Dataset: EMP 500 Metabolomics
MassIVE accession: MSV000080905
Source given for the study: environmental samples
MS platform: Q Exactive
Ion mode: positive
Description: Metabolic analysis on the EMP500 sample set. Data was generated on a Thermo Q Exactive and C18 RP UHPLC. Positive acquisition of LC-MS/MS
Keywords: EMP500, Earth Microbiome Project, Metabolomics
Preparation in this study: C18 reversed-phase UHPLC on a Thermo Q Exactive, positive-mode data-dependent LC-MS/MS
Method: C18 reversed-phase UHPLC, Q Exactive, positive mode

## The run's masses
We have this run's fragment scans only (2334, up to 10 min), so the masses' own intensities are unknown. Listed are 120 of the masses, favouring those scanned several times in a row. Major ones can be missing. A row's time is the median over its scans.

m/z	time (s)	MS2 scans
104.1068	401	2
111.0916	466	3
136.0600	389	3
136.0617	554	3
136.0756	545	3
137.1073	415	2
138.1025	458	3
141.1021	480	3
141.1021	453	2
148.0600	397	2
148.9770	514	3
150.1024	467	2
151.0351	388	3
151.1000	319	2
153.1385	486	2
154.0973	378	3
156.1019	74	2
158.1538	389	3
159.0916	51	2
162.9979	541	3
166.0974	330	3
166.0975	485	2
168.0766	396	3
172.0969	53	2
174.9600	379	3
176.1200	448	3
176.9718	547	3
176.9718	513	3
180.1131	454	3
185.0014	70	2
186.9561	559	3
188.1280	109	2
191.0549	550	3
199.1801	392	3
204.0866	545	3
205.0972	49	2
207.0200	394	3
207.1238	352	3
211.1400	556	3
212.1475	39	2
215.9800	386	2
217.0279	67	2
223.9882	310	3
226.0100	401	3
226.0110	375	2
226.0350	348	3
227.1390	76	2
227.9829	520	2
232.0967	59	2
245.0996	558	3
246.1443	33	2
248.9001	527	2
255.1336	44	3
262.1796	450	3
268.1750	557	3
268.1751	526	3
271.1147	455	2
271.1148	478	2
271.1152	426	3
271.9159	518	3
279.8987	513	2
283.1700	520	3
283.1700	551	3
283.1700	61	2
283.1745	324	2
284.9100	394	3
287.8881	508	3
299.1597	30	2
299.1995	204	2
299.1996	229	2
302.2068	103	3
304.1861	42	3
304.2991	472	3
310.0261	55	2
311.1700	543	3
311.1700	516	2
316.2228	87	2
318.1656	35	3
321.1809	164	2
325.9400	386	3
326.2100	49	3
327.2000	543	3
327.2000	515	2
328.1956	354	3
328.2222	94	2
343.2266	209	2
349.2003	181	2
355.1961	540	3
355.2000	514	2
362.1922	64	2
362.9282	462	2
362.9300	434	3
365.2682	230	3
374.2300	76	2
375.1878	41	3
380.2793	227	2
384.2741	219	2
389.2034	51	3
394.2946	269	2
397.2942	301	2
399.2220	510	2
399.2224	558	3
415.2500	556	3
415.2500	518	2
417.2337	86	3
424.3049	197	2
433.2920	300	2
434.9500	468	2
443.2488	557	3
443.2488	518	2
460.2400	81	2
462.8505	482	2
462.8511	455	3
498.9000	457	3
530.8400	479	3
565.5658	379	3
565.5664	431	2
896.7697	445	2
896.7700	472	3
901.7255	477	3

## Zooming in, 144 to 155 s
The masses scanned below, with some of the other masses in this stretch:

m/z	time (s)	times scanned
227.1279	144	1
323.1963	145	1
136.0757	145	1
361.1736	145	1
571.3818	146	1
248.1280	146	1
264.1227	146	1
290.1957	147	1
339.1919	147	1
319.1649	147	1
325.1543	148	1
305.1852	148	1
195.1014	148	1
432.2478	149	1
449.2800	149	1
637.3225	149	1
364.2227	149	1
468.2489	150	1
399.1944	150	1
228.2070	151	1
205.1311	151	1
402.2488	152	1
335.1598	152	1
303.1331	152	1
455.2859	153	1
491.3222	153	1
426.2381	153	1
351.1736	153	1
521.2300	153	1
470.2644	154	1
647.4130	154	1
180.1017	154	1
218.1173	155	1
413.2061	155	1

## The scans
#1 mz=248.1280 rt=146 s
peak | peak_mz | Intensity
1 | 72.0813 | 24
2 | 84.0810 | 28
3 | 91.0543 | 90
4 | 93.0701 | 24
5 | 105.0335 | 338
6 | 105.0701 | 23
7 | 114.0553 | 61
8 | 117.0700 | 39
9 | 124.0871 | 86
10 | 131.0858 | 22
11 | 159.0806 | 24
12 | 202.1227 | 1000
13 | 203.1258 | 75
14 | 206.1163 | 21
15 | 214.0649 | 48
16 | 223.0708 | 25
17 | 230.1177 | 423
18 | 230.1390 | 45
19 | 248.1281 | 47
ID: Likely formula C14H17NO3 ([M+H]+, ion C14H18NO3+). Confidence 0.96.
Fragment ions: 91.0543 = C7H7+; 105.0335 = C7H5O+; 114.0553 = C5H8NO2+; 202.1227 = C13H16NO+ loss of CH2O2; 230.1177 = C14H16NO2+ loss of H2O; 248.1281 = C14H18NO3+ precursor

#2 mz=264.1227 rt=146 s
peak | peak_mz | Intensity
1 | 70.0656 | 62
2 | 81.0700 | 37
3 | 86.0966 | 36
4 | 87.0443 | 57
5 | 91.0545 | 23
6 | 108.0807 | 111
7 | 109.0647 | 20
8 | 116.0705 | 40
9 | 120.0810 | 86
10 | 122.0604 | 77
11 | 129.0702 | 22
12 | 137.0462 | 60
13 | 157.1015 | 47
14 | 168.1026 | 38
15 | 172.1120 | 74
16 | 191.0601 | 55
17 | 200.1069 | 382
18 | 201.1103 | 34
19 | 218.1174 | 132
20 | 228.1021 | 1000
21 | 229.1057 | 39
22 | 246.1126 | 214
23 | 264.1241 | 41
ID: Likely formula C14H17NO4 ([M+H]+, ion C14H18NO4+). Confidence 0.91.
Fragment ions: 70.0656 = C4H8N+; 87.0443 = C4H7O2+; 108.0807 = C7H10N+; 120.0810 = C8H10N+; 122.0604 = C7H8NO+; 157.1015 = C12H13+; 172.1120 = C12H14N+ loss of C2H4O4; 200.1069 = C13H14NO+ loss of CH2O2 + H2O; 218.1174 = C13H16NO2+ loss of CH2O2; 228.1021 = C14H14NO2+ loss of 2 H2O; 246.1126 = C14H16NO3+ loss of H2O; 264.1241 = C14H18NO4+ precursor

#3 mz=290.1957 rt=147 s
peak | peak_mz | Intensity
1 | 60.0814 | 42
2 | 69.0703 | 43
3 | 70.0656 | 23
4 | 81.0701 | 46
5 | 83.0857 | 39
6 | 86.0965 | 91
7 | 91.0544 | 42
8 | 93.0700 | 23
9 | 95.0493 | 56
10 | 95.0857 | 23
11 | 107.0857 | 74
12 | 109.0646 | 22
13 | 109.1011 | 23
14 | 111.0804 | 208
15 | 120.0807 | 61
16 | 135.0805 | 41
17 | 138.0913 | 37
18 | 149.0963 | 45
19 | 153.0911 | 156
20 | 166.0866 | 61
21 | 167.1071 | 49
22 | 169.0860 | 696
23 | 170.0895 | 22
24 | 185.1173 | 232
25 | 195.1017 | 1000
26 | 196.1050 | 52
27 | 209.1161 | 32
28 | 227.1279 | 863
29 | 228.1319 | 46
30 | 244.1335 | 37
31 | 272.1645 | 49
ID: Likely formula C14H24O5 ([M+NH4]+, ion C14H28NO5+). Confidence 0.96.
Fragment ions: 69.0703 = C5H9+; 81.0701 = C6H9+; 91.0544 = C7H7+; 95.0493 = C6H7O+; 107.0857 = C8H11+; 111.0804 = C7H11O+; 135.0805 = C9H11O+; 149.0963 = C10H13O+; 153.0911 = C9H13O2+; 185.1173 = C10H17O3+; 195.1017 = C11H15O3+; 227.1279 = C12H19O4+

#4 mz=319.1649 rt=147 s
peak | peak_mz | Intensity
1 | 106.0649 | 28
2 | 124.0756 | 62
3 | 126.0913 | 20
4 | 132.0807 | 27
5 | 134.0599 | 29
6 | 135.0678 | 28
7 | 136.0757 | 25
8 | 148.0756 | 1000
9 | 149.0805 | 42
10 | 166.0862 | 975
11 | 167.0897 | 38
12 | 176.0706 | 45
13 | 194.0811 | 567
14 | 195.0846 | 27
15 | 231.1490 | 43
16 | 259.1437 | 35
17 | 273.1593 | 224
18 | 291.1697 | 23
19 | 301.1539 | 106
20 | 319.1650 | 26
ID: The ion is C17H23N2O4+. Confidence 0.99.
Fragment ions: 124.0756 = C7H10NO+; 148.0756 = C9H10NO+; 166.0862 = C9H12NO2+; 176.0706 = C10H10NO2+; 194.0811 = C10H12NO3+; 231.1490 = C14H19N2O+ loss of C3H4O3; 273.1593 = C16H21N2O2+ loss of CH2O2; 301.1539 = C17H21N2O3+ loss of H2O; 319.1650 = C17H23N2O4+ precursor

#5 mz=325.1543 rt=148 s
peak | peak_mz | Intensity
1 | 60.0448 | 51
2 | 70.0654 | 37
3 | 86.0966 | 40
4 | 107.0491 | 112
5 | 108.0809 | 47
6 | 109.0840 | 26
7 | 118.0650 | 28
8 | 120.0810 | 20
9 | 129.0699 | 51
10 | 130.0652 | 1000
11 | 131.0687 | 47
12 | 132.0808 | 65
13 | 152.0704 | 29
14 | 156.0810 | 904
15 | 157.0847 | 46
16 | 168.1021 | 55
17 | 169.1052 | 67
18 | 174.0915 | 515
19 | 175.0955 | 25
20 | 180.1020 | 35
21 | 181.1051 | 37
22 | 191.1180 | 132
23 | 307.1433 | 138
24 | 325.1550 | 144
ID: Likely formula C19H20N2O3 ([M+H]+, ion C19H21N2O3+). Confidence 0.99.
Chance of each structure for C19H20N2O3 [M+H]+: O=C(Cc1ccc(O)cc1)NC(CO)Cc1c[nH]c2ccccc12 (in silico), p=14%; none of these, p=86%
Fragment ions: 60.0448 = C2H6NO+; 107.0491 = C7H7O+; 108.0809 = C7H10N+; 129.0699 = C10H9+; 130.0652 = C9H8N+; 132.0808 = C9H10N+; 156.0810 = C11H10N+; 168.1021 = C9H14NO2+; 174.0915 = C11H12NO+; 191.1180 = C11H15N2O+; 307.1433 = C19H19N2O2+ loss of H2O; 325.1550 = C19H21N2O3+ precursor

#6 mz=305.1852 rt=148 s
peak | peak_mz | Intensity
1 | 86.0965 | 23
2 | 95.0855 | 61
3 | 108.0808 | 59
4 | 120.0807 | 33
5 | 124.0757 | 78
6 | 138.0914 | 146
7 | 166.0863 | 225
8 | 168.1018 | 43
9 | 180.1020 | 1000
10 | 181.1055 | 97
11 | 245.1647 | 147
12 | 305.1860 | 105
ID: The ion is C17H25N2O3+. Confidence 0.98.
Fragment ions: 95.0855 = C7H11+; 108.0808 = C7H10N+; 124.0757 = C7H10NO+; 138.0914 = C8H12NO+; 166.0863 = C9H12NO2+; 168.1018 = C9H14NO2+; 180.1020 = C10H14NO2+; 245.1647 = C15H21N2O+ loss of C2H4O2; 305.1860 = C17H25N2O3+ precursor

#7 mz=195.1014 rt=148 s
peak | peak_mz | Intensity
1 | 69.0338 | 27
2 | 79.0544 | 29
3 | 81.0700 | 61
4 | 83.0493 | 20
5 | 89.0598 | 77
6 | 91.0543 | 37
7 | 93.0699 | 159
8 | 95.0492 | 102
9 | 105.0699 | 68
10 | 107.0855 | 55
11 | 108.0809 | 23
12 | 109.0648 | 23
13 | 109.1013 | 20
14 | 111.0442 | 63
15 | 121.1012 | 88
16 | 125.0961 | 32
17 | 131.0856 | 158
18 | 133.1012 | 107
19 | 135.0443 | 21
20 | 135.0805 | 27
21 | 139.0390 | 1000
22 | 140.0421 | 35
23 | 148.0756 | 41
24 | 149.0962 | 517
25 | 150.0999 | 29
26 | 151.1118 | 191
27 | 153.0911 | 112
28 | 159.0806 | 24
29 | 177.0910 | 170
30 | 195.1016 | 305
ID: The ion is C11H15O3+. Confidence 1.00.
Fragment ions: 81.0700 = C6H9+; 93.0699 = C7H9+; 95.0492 = C6H7O+; 105.0699 = C8H9+ loss of C3H6O3; 107.0855 = C8H11+ loss of C3H4O3; 111.0442 = C6H7O2+ loss of C5H8O; 121.1012 = C9H13+ loss of C2H2O3; 131.0856 = C10H11+ loss of CH2O2 + H2O; 133.1012 = C10H13+ loss of CH2O3; 139.0390 = C7H7O3+ loss of C4H8; 149.0962 = C10H13O+ loss of CH2O2; 151.1118 = C10H15O+ loss of CO2; 153.0911 = C9H13O2+ loss of C2H2O; 177.0910 = C11H13O2+ loss of H2O; 195.1016 = C11H15O3+ precursor

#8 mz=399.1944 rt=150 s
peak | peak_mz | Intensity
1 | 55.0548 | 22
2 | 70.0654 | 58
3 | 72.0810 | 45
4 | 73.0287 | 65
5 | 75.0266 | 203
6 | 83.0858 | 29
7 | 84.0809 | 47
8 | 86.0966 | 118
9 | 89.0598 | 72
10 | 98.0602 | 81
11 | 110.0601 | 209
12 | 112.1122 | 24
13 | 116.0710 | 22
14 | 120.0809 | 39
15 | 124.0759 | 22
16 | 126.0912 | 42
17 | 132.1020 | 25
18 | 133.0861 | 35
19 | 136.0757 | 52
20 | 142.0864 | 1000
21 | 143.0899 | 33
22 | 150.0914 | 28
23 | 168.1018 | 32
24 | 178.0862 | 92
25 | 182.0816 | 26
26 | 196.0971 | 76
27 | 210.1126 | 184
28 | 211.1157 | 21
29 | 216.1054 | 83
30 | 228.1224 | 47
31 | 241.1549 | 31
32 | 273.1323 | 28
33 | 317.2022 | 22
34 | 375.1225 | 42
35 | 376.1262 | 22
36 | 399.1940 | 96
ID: Likely formula C19H30N2O5S ([M+H]+, ion C19H31N2O5S+). Confidence 0.75.
Chance of each structure for C19H30N2O5S [M+H]+: CC(CS)C(=O)N1CCCC1(C(=O)O)C(=O)C(C)NC(=O)C1CCCCC1, p=43%; Moveltipril, CC(CSC(=O)C(C)NC(=O)C1CCCCC1)C(=O)N1CCCC1C(=O)O, p=4%; none of these, p=53%
Fragment ions: 70.0654 = C4H8N+; 72.0810 = C4H10N+; 73.0287 = C3H5O2+; 75.0266 = C3H7S+; 84.0809 = C5H10N+; 86.0966 = C5H12N+; 98.0602 = C5H8NO+; 110.0601 = C6H8NO+; 126.0912 = C7H12NO+; 136.0757 = C8H10NO+; 142.0864 = C7H12NO2+; 178.0862 = C10H12NO2+; 196.0971 = C10H14NO3+; 210.1126 = C11H16NO3+; 216.1054 = C10H18NO2S+; 228.1224 = C11H18NO4+; 399.1940 = C19H31N2O5S+ precursor

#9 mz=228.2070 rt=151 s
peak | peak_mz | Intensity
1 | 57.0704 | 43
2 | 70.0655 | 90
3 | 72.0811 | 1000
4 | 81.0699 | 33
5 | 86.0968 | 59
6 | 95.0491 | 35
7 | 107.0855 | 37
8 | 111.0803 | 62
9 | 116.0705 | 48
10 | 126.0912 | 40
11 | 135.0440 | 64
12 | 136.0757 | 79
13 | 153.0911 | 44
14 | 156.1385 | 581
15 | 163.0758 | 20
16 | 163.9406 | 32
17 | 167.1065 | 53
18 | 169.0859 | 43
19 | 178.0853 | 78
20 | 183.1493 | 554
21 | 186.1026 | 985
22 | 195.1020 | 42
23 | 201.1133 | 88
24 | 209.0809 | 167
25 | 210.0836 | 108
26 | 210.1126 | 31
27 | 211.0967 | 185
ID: The ion is C12H26N3O+. A better scan would help confirm this. Confidence 0.94.
Fragment ions: 57.0704 = C4H9+; 70.0655 = C4H8N+; 72.0811 = C4H10N+; 86.0968 = C5H12N+; 111.0803 = C7H11O+; 156.1385 = C9H18NO+ loss of C3H8N2; 183.1493 = C10H19N2O+ loss of C2H7N

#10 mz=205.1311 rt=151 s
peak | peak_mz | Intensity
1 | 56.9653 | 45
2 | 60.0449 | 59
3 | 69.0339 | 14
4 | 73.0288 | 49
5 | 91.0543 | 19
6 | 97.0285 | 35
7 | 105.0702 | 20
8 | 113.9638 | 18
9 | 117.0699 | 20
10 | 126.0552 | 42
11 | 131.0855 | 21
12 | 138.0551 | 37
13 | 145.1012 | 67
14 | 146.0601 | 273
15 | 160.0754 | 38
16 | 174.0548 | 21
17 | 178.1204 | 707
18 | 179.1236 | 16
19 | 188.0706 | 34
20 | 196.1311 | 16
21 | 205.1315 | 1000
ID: Ion formula probably C10H18N2NaO+. Confidence 0.73.
Fragment ions: 60.0449 = C2H6NO+; 178.1204 = C9H17NNaO+ loss of HCN; 205.1315 = C10H18N2NaO+ precursor

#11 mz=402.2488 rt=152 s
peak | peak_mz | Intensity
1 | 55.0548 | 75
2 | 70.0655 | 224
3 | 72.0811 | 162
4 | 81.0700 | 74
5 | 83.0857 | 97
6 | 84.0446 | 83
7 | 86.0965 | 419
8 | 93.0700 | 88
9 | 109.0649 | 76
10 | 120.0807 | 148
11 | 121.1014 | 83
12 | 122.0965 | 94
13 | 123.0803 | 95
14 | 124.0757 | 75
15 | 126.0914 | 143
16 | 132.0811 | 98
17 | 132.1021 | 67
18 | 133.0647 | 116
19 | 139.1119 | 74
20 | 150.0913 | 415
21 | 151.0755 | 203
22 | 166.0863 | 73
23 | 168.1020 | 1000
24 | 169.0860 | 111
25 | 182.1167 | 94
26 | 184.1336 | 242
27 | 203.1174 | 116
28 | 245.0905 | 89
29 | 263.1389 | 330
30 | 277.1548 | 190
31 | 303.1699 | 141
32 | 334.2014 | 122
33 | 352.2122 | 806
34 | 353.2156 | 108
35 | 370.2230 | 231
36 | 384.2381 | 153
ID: Ion formula probably C20H36NO7+. A better scan would help confirm this. Confidence 0.79.
Fragment ions: 55.0548 = C4H7+; 81.0700 = C6H9+; 83.0857 = C6H11+; 93.0700 = C7H9+; 109.0649 = C7H9O+; 121.1014 = C9H13+; 123.0803 = C8H11O+; 133.0647 = C9H9O+; 139.1119 = C9H15O+; 150.0913 = C9H12NO+; 151.0755 = C9H11O2+; 166.0863 = C9H12NO2+; 168.1020 = C9H14NO2+; 169.0860 = C9H13O3+; 182.1167 = C10H16NO2+; 184.1336 = C10H18NO2+; 334.2014 = C19H28NO4+; 352.2122 = C19H30NO5+; 370.2230 = C19H32NO6+ loss of CH4O; 384.2381 = C20H34NO6+ loss of H2O

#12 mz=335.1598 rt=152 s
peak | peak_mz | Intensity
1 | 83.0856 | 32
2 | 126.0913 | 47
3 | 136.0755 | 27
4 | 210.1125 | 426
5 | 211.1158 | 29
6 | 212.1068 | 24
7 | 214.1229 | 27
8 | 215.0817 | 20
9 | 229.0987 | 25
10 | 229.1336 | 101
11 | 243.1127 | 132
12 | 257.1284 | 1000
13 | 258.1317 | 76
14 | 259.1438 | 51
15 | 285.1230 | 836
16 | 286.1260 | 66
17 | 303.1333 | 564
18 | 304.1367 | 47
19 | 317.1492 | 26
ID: Likely formula C17H22N2O5 ([M+H]+, ion C17H23N2O5+). Confidence 0.99.
Fragment ions: 126.0913 = C7H12NO+; 210.1125 = C11H16NO3+; 229.1336 = C14H17N2O+; 243.1127 = C14H15N2O2+ loss of C3H8O3; 257.1284 = C15H17N2O2+ loss of C2H6O3; 259.1438 = C15H19N2O2+ loss of C2H4O3; 285.1230 = C16H17N2O3+; 303.1333 = C16H19N2O4+ loss of CH4O

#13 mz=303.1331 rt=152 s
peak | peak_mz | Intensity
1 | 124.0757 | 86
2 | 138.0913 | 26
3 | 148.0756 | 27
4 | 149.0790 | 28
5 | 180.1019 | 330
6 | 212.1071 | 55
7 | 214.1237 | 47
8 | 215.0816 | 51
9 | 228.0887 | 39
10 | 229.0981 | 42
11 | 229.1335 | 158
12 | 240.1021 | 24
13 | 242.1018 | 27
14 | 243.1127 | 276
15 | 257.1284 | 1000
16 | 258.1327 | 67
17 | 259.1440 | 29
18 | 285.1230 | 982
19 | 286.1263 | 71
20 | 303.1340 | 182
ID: The ion is C16H19N2O4+. Confidence 0.99.
Fragment ions: 124.0757 = C7H10NO+; 180.1019 = C10H14NO2+; 212.1071 = C14H14NO+ loss of C2H5NO3; 214.1237 = C14H16NO+ loss of C2H3NO3; 215.0816 = C12H11N2O2+ loss of C4H8O2; 229.0981 = C13H13N2O2+ loss of C3H6O2; 229.1335 = C14H17N2O+ loss of C2H2O3; 243.1127 = C14H15N2O2+ loss of C2H4O2; 257.1284 = C15H17N2O2+ loss of CH2O2; 285.1230 = C16H17N2O3+ loss of H2O; 303.1340 = C16H19N2O4+ precursor

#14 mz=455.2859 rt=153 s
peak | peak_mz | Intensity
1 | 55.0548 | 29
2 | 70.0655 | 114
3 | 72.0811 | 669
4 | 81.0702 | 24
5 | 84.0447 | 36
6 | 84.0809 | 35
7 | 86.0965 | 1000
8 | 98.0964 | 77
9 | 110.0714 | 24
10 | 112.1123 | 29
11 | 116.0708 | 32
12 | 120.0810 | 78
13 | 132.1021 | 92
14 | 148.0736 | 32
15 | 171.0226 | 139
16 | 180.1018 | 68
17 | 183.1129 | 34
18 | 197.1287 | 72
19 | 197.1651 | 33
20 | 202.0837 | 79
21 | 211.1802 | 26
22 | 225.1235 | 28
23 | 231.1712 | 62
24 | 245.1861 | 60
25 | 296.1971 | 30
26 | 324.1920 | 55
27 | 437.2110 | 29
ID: The ion is C22H39N4O6+. Confidence 0.99.
Fragment ions: 70.0655 = C4H8N+; 72.0811 = C4H10N+; 86.0965 = C5H12N+; 98.0964 = C6H12N+; 120.0810 = C8H10N+; 132.1021 = C6H14NO2+; 180.1018 = C10H14NO2+; 197.1287 = C10H17N2O2+; 231.1712 = C11H23N2O3+; 245.1861 = C12H25N2O3+; 324.1920 = C16H26N3O4+

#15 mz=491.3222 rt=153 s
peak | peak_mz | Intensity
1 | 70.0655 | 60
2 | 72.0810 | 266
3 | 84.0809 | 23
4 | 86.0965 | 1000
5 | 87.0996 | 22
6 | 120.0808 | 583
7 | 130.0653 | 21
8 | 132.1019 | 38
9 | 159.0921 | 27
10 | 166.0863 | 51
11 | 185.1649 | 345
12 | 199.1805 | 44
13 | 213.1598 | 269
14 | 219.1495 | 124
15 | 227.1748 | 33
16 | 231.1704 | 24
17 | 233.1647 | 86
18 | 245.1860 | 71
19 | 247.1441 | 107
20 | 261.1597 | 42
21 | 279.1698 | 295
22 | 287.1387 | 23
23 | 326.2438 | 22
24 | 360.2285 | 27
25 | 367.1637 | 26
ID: Likely formula C26H42N4O5 ([M+H]+, ion C26H43N4O5+). Confidence 0.98.
Fragment ions: 70.0655 = C4H8N+; 72.0810 = C4H10N+; 86.0965 = C5H12N+; 120.0808 = C8H10N+; 166.0863 = C9H12NO2+; 185.1649 = C10H21N2O+; 199.1805 = C11H23N2O+; 213.1598 = C11H21N2O2+; 219.1495 = C13H19N2O+; 233.1647 = C14H21N2O+; 245.1860 = C12H25N2O3+; 247.1441 = C14H19N2O2+; 261.1597 = C15H21N2O2+; 279.1698 = C15H23N2O3+

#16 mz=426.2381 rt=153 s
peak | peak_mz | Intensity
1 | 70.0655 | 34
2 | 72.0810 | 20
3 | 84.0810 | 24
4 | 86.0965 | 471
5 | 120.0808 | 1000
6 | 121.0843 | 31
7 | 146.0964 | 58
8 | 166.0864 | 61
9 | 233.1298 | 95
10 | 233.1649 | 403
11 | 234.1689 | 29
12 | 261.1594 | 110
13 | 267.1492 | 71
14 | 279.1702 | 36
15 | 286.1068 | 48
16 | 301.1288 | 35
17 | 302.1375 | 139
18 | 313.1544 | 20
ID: Likely formula C24H31N3O4 ([M+H]+, ion C24H32N3O4+). Confidence 0.98. Class: Polypeptides.
Chance of each structure for C24H31N3O4 [M+H]+: Phe-Leu-Phe, CC(C)CC(NC(=O)C(N)Cc1ccccc1)C(=O)NC(Cc1ccccc1)C(=O)O, p=25%; Leu-Phe-Phe, CC(C)CC(N)C(=O)NC(Cc1ccccc1)C(=O)NC(Cc1ccccc1)C(=O)O, p=14%; Phe-Phe-Leu, CC(C)CC(NC(=O)C(Cc1ccccc1)NC(=O)C(N)Cc1ccccc1)C(=O)O, p=4%; Phe-Ile-Phe, CCC(C)C(NC(=O)C(N)Cc1ccccc1)C(=O)NC(Cc1ccccc1)C(=O)O, p=3%; none of these, p=54%
Fragment ions: 86.0965 = C5H12N+; 120.0808 = C8H10N+; 146.0964 = C10H12N+; 166.0864 = C9H12NO2+; 233.1649 = C14H21N2O+; 261.1594 = C15H21N2O2+; 267.1492 = C17H19N2O+; 286.1068 = C16H16NO4+; 302.1375 = C17H20NO4+

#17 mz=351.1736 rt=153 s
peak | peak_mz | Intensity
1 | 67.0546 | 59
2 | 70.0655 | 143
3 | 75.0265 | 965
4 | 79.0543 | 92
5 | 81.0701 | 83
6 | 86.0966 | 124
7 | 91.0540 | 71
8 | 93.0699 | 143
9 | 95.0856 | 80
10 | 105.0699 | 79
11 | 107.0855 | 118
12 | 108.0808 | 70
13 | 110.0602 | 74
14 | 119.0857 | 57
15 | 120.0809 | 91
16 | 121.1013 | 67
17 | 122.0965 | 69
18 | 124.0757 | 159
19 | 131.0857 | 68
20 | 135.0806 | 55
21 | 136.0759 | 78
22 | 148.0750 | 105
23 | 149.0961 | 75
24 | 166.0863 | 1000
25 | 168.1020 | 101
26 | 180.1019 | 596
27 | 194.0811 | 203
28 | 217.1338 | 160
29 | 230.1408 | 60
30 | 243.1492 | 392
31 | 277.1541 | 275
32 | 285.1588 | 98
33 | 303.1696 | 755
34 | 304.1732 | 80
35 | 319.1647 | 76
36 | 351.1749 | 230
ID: Tentative formulas, best first: C18H27N2O3S+ 0.43. Neutral losses: CH4S to 303.1696. Fragments with one fitting formula: 136.0759 C8H10NO+, 135.0806 C9H11O+, 131.0857 C10H11+, 122.0965 C8H12N+, 121.1013 C9H13+, 120.0809 C8H10N+, 119.0857 C9H11+, 110.0602 C6H8NO+, 108.0808 C7H10N+, 107.0855 C8H11+, 105.0699 C8H9+, 95.0856 C7H11+, 93.0699 C7H9+, 91.0540 C7H7+, 86.0966 C5H12N+, 81.0701 C6H9+, 79.0543 C6H7+, 70.0655 C4H8N+, 67.0546 C5H7+.

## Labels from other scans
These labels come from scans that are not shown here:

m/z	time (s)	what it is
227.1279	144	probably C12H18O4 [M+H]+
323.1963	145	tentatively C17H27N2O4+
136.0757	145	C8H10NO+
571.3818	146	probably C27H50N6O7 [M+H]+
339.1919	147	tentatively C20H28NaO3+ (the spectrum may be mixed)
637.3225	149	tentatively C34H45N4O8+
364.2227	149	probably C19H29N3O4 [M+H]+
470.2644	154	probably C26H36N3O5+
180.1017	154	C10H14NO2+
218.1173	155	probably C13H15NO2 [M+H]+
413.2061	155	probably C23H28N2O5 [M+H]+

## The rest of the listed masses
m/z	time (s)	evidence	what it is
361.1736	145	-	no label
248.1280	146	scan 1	probably C14H17NO3 [M+H]+
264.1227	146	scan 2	probably C14H17NO4 [M+H]+
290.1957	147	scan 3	probably C14H24O5 [M+NH4]+
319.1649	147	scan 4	C17H23N2O4+
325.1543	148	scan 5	probably C19H20N2O3 [M+H]+
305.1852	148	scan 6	C17H25N2O3+
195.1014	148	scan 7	C11H15O3+
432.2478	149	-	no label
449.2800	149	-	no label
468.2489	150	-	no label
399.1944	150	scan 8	probably C19H30N2O5S [M+H]+
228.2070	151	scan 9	probably C12H26N3O+
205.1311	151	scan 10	tentatively C10H18N2NaO+
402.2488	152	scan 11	tentatively C20H36NO7+
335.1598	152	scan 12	probably C17H22N2O5 [M+H]+
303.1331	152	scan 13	C16H19N2O4+
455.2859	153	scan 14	C22H39N4O6+
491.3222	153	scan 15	probably C26H42N4O5 [M+H]+
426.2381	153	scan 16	probably C24H31N3O4 [M+H]+
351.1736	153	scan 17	no label
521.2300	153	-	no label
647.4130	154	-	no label